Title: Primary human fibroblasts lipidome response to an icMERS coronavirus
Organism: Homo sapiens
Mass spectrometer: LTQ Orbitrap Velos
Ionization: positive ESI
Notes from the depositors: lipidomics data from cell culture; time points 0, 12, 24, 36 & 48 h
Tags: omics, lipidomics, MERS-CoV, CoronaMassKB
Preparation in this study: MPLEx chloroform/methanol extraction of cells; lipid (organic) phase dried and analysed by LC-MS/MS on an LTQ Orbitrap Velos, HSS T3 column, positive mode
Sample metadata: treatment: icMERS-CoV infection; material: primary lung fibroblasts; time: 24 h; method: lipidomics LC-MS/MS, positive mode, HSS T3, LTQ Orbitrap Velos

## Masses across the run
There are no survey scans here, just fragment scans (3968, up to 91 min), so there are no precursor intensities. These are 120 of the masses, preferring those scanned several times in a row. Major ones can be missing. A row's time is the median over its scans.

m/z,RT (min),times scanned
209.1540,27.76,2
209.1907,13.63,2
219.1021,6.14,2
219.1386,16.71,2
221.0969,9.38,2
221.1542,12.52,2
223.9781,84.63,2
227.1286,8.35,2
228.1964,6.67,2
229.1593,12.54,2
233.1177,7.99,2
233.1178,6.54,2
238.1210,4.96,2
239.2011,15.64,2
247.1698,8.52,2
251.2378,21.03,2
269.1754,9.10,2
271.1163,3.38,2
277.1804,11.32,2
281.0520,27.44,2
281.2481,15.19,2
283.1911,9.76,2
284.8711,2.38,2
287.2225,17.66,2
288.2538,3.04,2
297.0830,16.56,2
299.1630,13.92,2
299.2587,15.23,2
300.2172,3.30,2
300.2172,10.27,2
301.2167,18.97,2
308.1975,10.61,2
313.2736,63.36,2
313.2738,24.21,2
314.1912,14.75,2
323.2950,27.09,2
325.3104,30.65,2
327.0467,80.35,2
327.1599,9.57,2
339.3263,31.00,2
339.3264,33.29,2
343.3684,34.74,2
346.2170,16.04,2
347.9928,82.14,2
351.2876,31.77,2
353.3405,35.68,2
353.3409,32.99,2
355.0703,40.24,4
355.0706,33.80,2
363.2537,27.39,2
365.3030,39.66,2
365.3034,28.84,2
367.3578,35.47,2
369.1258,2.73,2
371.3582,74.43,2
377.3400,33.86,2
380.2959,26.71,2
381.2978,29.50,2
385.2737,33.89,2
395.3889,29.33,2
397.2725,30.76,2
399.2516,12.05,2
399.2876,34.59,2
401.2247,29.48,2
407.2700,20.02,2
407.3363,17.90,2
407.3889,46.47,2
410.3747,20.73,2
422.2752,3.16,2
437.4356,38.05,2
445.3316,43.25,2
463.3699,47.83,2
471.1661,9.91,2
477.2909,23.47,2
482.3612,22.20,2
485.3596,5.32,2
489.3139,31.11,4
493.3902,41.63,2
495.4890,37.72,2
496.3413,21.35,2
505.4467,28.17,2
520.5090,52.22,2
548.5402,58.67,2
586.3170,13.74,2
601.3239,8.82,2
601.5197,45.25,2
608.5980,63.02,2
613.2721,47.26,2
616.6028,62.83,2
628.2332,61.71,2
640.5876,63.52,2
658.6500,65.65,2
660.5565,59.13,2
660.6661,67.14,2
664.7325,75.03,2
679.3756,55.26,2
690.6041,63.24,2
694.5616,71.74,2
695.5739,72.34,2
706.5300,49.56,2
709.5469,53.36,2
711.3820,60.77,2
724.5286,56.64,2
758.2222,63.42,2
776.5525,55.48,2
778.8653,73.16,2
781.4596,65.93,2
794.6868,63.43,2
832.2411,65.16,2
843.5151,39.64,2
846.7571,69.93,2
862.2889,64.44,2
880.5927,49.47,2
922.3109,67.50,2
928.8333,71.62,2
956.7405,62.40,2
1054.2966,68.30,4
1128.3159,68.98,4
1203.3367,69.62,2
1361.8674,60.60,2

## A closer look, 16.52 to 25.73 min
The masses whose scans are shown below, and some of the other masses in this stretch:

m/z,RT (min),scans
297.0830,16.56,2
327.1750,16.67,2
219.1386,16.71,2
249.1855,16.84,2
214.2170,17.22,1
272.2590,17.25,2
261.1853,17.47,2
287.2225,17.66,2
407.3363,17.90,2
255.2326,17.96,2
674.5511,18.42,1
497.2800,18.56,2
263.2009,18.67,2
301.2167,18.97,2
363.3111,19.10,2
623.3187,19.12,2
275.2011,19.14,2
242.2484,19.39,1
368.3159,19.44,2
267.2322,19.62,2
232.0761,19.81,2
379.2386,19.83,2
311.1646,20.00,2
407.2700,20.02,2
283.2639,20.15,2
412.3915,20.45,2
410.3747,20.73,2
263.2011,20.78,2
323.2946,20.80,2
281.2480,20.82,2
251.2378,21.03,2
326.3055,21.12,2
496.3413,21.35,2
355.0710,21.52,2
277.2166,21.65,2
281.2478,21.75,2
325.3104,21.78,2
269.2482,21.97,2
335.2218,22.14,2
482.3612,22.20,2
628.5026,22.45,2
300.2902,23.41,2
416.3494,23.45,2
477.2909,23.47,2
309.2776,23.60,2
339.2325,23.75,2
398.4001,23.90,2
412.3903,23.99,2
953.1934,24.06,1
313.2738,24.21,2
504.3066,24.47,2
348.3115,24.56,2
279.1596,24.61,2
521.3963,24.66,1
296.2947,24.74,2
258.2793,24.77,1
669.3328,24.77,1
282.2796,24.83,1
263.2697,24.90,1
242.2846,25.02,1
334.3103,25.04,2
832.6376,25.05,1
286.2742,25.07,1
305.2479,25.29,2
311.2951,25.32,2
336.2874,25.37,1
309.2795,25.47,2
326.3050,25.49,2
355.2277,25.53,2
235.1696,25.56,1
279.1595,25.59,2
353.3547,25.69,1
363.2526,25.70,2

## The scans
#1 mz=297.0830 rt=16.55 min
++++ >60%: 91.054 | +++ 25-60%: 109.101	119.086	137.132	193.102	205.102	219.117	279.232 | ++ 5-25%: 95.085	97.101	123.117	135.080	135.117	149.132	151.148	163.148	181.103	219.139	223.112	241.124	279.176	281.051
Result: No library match. Formula: undetermined. Fragments with one fitting formula: 135.080 C9H11O+, 119.086 C9H11+, 95.085 C7H11+, 91.054 C7H7+. Possible markers: 91.054 (benzyl or tropylium).

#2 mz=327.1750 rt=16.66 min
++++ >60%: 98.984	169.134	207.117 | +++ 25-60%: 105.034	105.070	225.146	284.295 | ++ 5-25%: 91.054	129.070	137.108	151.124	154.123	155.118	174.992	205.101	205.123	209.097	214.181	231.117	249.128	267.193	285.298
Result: Best ion formula, uncertain: C24H23O+.

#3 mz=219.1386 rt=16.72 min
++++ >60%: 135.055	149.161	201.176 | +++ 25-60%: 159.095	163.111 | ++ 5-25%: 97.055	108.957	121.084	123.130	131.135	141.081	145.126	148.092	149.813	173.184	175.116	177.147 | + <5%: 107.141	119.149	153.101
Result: The ion is C14H19O2+. A better scan would help confirm this. Much of the strong signal is not assigned to this ion.

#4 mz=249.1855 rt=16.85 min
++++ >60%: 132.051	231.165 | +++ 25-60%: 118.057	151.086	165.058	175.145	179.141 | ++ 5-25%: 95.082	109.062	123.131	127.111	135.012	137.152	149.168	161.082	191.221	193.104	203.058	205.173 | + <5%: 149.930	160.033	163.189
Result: The ion is C16H25O2+. A better scan would help confirm this. Much of the strong signal is not assigned to this ion.

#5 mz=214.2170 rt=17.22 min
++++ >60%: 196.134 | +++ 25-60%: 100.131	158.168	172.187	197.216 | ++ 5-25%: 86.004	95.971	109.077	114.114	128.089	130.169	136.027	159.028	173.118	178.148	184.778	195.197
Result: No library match. Formula: undetermined.

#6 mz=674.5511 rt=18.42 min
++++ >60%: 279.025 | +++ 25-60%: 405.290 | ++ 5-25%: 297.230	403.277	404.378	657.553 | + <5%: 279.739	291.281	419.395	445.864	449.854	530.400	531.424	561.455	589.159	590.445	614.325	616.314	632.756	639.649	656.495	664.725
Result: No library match. Candidate ion formulas, none certain: C37H76N3O5S+, score 0.08.

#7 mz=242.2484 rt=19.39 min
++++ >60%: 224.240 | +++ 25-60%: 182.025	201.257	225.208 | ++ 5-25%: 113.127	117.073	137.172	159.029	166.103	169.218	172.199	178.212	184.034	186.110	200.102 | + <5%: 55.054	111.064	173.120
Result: Best ion formula, uncertain: C15H32NO+.

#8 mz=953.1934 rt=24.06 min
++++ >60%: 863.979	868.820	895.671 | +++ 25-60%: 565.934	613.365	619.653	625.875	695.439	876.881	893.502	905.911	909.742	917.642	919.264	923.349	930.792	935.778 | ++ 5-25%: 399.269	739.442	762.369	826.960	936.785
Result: Best ion formula, uncertain: C29H48N8O20P3S+. Another ion of the same compound would help confirm this. Much of the strong signal is not assigned to this ion.

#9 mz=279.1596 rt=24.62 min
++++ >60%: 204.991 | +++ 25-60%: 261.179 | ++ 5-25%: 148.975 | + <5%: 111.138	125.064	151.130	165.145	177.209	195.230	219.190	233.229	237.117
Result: The ion is C16H23O4+. A better scan would help confirm this. Much of the strong signal is not assigned to this ion.

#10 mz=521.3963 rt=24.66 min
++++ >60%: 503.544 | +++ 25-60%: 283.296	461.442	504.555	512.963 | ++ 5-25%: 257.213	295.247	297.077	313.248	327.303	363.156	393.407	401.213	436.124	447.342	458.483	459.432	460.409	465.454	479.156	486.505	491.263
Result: Best ion formula, uncertain: C30H53N2O5+. A better scan would help confirm this. Much of the strong signal is not assigned to this ion.

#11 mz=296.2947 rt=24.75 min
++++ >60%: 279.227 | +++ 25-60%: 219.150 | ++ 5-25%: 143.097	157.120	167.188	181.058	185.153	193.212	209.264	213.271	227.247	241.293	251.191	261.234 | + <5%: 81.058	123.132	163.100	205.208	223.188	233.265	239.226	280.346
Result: The ion is C19H38NO+. A better scan would help confirm this. Much of the strong signal is not assigned to this ion.

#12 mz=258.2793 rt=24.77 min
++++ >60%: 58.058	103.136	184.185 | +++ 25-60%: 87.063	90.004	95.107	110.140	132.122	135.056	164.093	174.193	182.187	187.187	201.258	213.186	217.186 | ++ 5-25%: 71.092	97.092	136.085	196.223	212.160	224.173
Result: Best ion formula, uncertain: C16H36NO+. Much of the strong signal is not assigned to this ion.

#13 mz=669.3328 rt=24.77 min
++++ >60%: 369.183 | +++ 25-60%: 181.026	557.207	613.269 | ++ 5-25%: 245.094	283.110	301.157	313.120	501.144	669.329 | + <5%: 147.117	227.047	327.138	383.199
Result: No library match. Candidate ion formulas, none certain: C41H46N2NaO5+, score 0.15. Neutral losses: C4H8 to 613.269.

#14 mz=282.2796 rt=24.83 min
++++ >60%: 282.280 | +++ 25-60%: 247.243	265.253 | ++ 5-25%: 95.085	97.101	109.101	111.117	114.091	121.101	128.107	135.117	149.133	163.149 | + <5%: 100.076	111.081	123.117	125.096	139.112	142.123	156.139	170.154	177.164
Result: A weak lead: FA 18:1 amide, C18H35NO, [M+H]+. Confidence 0.53.
Assigned peaks:
- 95.085 = C7H11+
- 97.101 = C7H13+
- 100.076 = C5H10NO+
- 109.101 = C8H13+
- 111.081 = C7H11O+
- 111.117 = C8H15+
- 114.091 = C6H12NO+
- 121.101 = C9H13+
- 123.117 = C9H15+
- 125.096 = C8H13O+
- 128.107 = C7H14NO+
- 135.117 = C10H15+
- 139.112 = C9H15O+
- 142.123 = C8H16NO+
- 149.133 = C11H17+
- 156.139 = C9H18NO+
- 170.154 = C10H20NO+
- 247.243 = C18H31+
- 265.253 = C18H33O+
- 282.280 = C18H36NO+ (precursor)

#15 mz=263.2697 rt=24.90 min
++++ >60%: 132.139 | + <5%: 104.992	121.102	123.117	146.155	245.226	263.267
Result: Best ion formula, uncertain: C14H35N2O2+. Confidence 0.74.
Assigned peaks:
- 132.139 = C7H18NO+
- 263.267 = C14H35N2O2+ (precursor)

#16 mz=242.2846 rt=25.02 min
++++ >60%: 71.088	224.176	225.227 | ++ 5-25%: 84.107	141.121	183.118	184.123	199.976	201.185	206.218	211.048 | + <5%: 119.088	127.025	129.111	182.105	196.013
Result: The ion is C16H36N+. Much of the strong signal is not assigned to this ion.

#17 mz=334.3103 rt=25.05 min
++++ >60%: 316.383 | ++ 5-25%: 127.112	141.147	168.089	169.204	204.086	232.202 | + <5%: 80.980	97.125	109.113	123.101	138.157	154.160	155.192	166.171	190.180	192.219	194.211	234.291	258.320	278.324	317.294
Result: Best ion formula, uncertain: C22H40NO+. Much of the strong signal is not assigned to this ion.

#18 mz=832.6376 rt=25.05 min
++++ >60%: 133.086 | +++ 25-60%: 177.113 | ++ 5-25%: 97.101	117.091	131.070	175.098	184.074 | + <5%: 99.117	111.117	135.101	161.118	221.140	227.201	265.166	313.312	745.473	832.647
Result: Tentatively CCCCCCCCCCCCCCCCOCCOCCOCCOCCOCCOCCOCCOCCOCCOCCOCCOCCOCCO or a related isomer (C42H86O14, [M+NH4]+). Confidence 0.52.
Candidates for C42H86O14 [M+NH4]+, with the chance of each:
- CCCCCCCCCCCCCCCCOCCOCCOCCOCCOCCOCCOCCOCCOCCOCCOCCOCCOCCO, p=0.48
- none of these, p=0.52
Assigned peaks:
- 97.101 = C7H13+
- 117.091 = C6H13O2+
- 131.070 = C6H11O3+
- 133.086 = C6H13O3+
- 177.113 = C8H17O4+
- 313.312 = C20H41O2+

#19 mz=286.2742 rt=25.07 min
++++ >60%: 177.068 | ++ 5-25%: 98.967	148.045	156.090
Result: The ion is C17H36NO2+.

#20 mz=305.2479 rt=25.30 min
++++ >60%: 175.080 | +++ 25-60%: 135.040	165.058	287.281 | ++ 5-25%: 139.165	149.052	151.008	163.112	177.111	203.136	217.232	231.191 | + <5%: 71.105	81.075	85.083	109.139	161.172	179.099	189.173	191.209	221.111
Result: The ion is C20H33O2+. A better scan would help confirm this. Much of the strong signal is not assigned to this ion.

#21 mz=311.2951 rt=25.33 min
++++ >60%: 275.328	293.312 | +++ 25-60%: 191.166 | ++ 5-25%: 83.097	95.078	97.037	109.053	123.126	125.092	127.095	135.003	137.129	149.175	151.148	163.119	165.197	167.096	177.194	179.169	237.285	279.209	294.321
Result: Best ion formula, uncertain: C20H39O2+. Much of the strong signal is not assigned to this ion.

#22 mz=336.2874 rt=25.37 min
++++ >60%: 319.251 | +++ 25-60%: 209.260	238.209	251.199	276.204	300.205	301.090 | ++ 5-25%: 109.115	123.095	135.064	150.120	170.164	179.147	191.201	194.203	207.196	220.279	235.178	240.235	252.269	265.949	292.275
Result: Best ion formula, uncertain: C19H39NNaO2+. Another ion of the same compound would help confirm this.

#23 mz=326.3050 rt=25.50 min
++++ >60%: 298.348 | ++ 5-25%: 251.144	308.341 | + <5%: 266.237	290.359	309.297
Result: Best ion formula, uncertain: C20H40NO2+. Much of the strong signal is not assigned to this ion.

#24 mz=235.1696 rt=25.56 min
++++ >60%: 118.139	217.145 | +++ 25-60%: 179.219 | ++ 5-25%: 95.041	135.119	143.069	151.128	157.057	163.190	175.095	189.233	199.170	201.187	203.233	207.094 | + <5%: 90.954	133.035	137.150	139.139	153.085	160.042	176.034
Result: Best ion formula, uncertain: C15H23O2+. A better scan would help confirm this. Much of the strong signal is not assigned to this ion.

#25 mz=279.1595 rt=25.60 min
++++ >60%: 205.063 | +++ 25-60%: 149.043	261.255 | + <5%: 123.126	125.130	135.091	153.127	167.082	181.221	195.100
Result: The ion is C16H23O4+. A better scan would help confirm this. Much of the strong signal is not assigned to this ion.

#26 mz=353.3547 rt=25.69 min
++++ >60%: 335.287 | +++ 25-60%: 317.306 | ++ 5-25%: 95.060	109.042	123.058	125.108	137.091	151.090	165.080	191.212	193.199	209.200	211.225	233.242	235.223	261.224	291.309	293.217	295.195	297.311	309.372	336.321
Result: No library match. Formula: undetermined. Fragments with one fitting formula: 125.108 C7H13N2+, 95.060 C5H7N2+.

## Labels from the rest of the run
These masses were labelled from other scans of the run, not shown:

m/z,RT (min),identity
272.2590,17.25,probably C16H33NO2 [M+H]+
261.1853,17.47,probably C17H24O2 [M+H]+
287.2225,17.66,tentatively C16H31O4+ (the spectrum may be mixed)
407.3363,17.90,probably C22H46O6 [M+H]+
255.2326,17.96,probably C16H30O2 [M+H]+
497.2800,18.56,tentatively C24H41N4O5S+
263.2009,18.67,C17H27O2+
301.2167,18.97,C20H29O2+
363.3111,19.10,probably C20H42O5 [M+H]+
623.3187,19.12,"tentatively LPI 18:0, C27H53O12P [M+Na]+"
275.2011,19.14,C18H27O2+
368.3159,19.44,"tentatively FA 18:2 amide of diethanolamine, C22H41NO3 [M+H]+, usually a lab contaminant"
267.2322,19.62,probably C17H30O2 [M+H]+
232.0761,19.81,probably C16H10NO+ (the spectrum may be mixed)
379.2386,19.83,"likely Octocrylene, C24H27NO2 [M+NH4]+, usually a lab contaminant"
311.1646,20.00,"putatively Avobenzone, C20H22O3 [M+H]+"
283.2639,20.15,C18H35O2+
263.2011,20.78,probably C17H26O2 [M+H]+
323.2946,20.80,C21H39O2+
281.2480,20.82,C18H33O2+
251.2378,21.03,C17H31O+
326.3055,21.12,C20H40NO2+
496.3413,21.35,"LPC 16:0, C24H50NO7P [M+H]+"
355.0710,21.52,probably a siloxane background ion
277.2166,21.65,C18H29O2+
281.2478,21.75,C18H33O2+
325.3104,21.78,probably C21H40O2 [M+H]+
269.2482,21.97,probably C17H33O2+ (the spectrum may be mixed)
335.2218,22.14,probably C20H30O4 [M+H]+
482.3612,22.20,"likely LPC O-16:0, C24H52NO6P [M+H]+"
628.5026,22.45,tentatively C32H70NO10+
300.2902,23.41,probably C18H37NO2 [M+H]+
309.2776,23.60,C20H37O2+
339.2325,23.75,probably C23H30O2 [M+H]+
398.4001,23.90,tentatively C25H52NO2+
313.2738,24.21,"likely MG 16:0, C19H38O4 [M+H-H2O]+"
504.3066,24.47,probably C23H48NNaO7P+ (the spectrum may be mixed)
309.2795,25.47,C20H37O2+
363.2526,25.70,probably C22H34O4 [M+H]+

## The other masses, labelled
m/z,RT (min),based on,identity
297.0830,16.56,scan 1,no label
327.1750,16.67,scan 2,tentatively C24H23O+
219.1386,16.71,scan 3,probably C14H19O2+ (the spectrum may be mixed)
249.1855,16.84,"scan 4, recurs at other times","probably C16H25O2+ (the spectrum may be mixed) (perhaps background, or a peak's tail)"
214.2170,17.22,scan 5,no label
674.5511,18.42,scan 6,no label
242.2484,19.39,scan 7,tentatively C15H32NO+
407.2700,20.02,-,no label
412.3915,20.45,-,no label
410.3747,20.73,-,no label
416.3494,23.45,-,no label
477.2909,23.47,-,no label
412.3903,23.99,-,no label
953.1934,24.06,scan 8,tentatively C29H48N8O20P3S+ (the spectrum may be mixed)
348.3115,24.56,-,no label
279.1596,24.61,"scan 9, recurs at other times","probably C16H23O4+ (the spectrum may be mixed) (perhaps background, or a peak's tail)"
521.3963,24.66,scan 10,tentatively C30H53N2O5+ (the spectrum may be mixed)
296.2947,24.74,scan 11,probably C19H38NO+ (the spectrum may be mixed)
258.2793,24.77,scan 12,tentatively C16H36NO+ (the spectrum may be mixed)
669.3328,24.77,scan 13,no label
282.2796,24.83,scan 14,"tentatively FA 18:1 amide, C18H35NO [M+H]+, usually a lab contaminant"
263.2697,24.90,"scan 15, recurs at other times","tentatively C14H35N2O2+ (perhaps background, or a peak's tail)"
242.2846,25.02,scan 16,probably C16H36N+ (the spectrum may be mixed)
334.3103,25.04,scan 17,tentatively C22H40NO+ (the spectrum may be mixed)
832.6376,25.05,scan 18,"tentatively CCCCCCCCCCCCCCCCOCCOCCOCCOCCOCCOCCOCCOCCOCCOCCOCCOCCOCCO or an isomer, C42H86O14 [M+NH4]+, usually a lab contaminant"
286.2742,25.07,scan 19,probably C17H36NO2+
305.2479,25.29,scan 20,probably C20H33O2+ (the spectrum may be mixed)
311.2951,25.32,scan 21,tentatively C20H39O2+ (the spectrum may be mixed)
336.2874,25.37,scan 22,tentatively C19H39NNaO2+
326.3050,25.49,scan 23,tentatively C20H40NO2+ (the spectrum may be mixed)
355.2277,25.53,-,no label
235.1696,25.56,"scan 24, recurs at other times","tentatively C15H23O2+ (the spectrum may be mixed) (perhaps background, or a peak's tail)"
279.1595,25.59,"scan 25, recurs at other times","probably C16H23O4+ (the spectrum may be mixed) (perhaps background, or a peak's tail)"
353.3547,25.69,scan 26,no label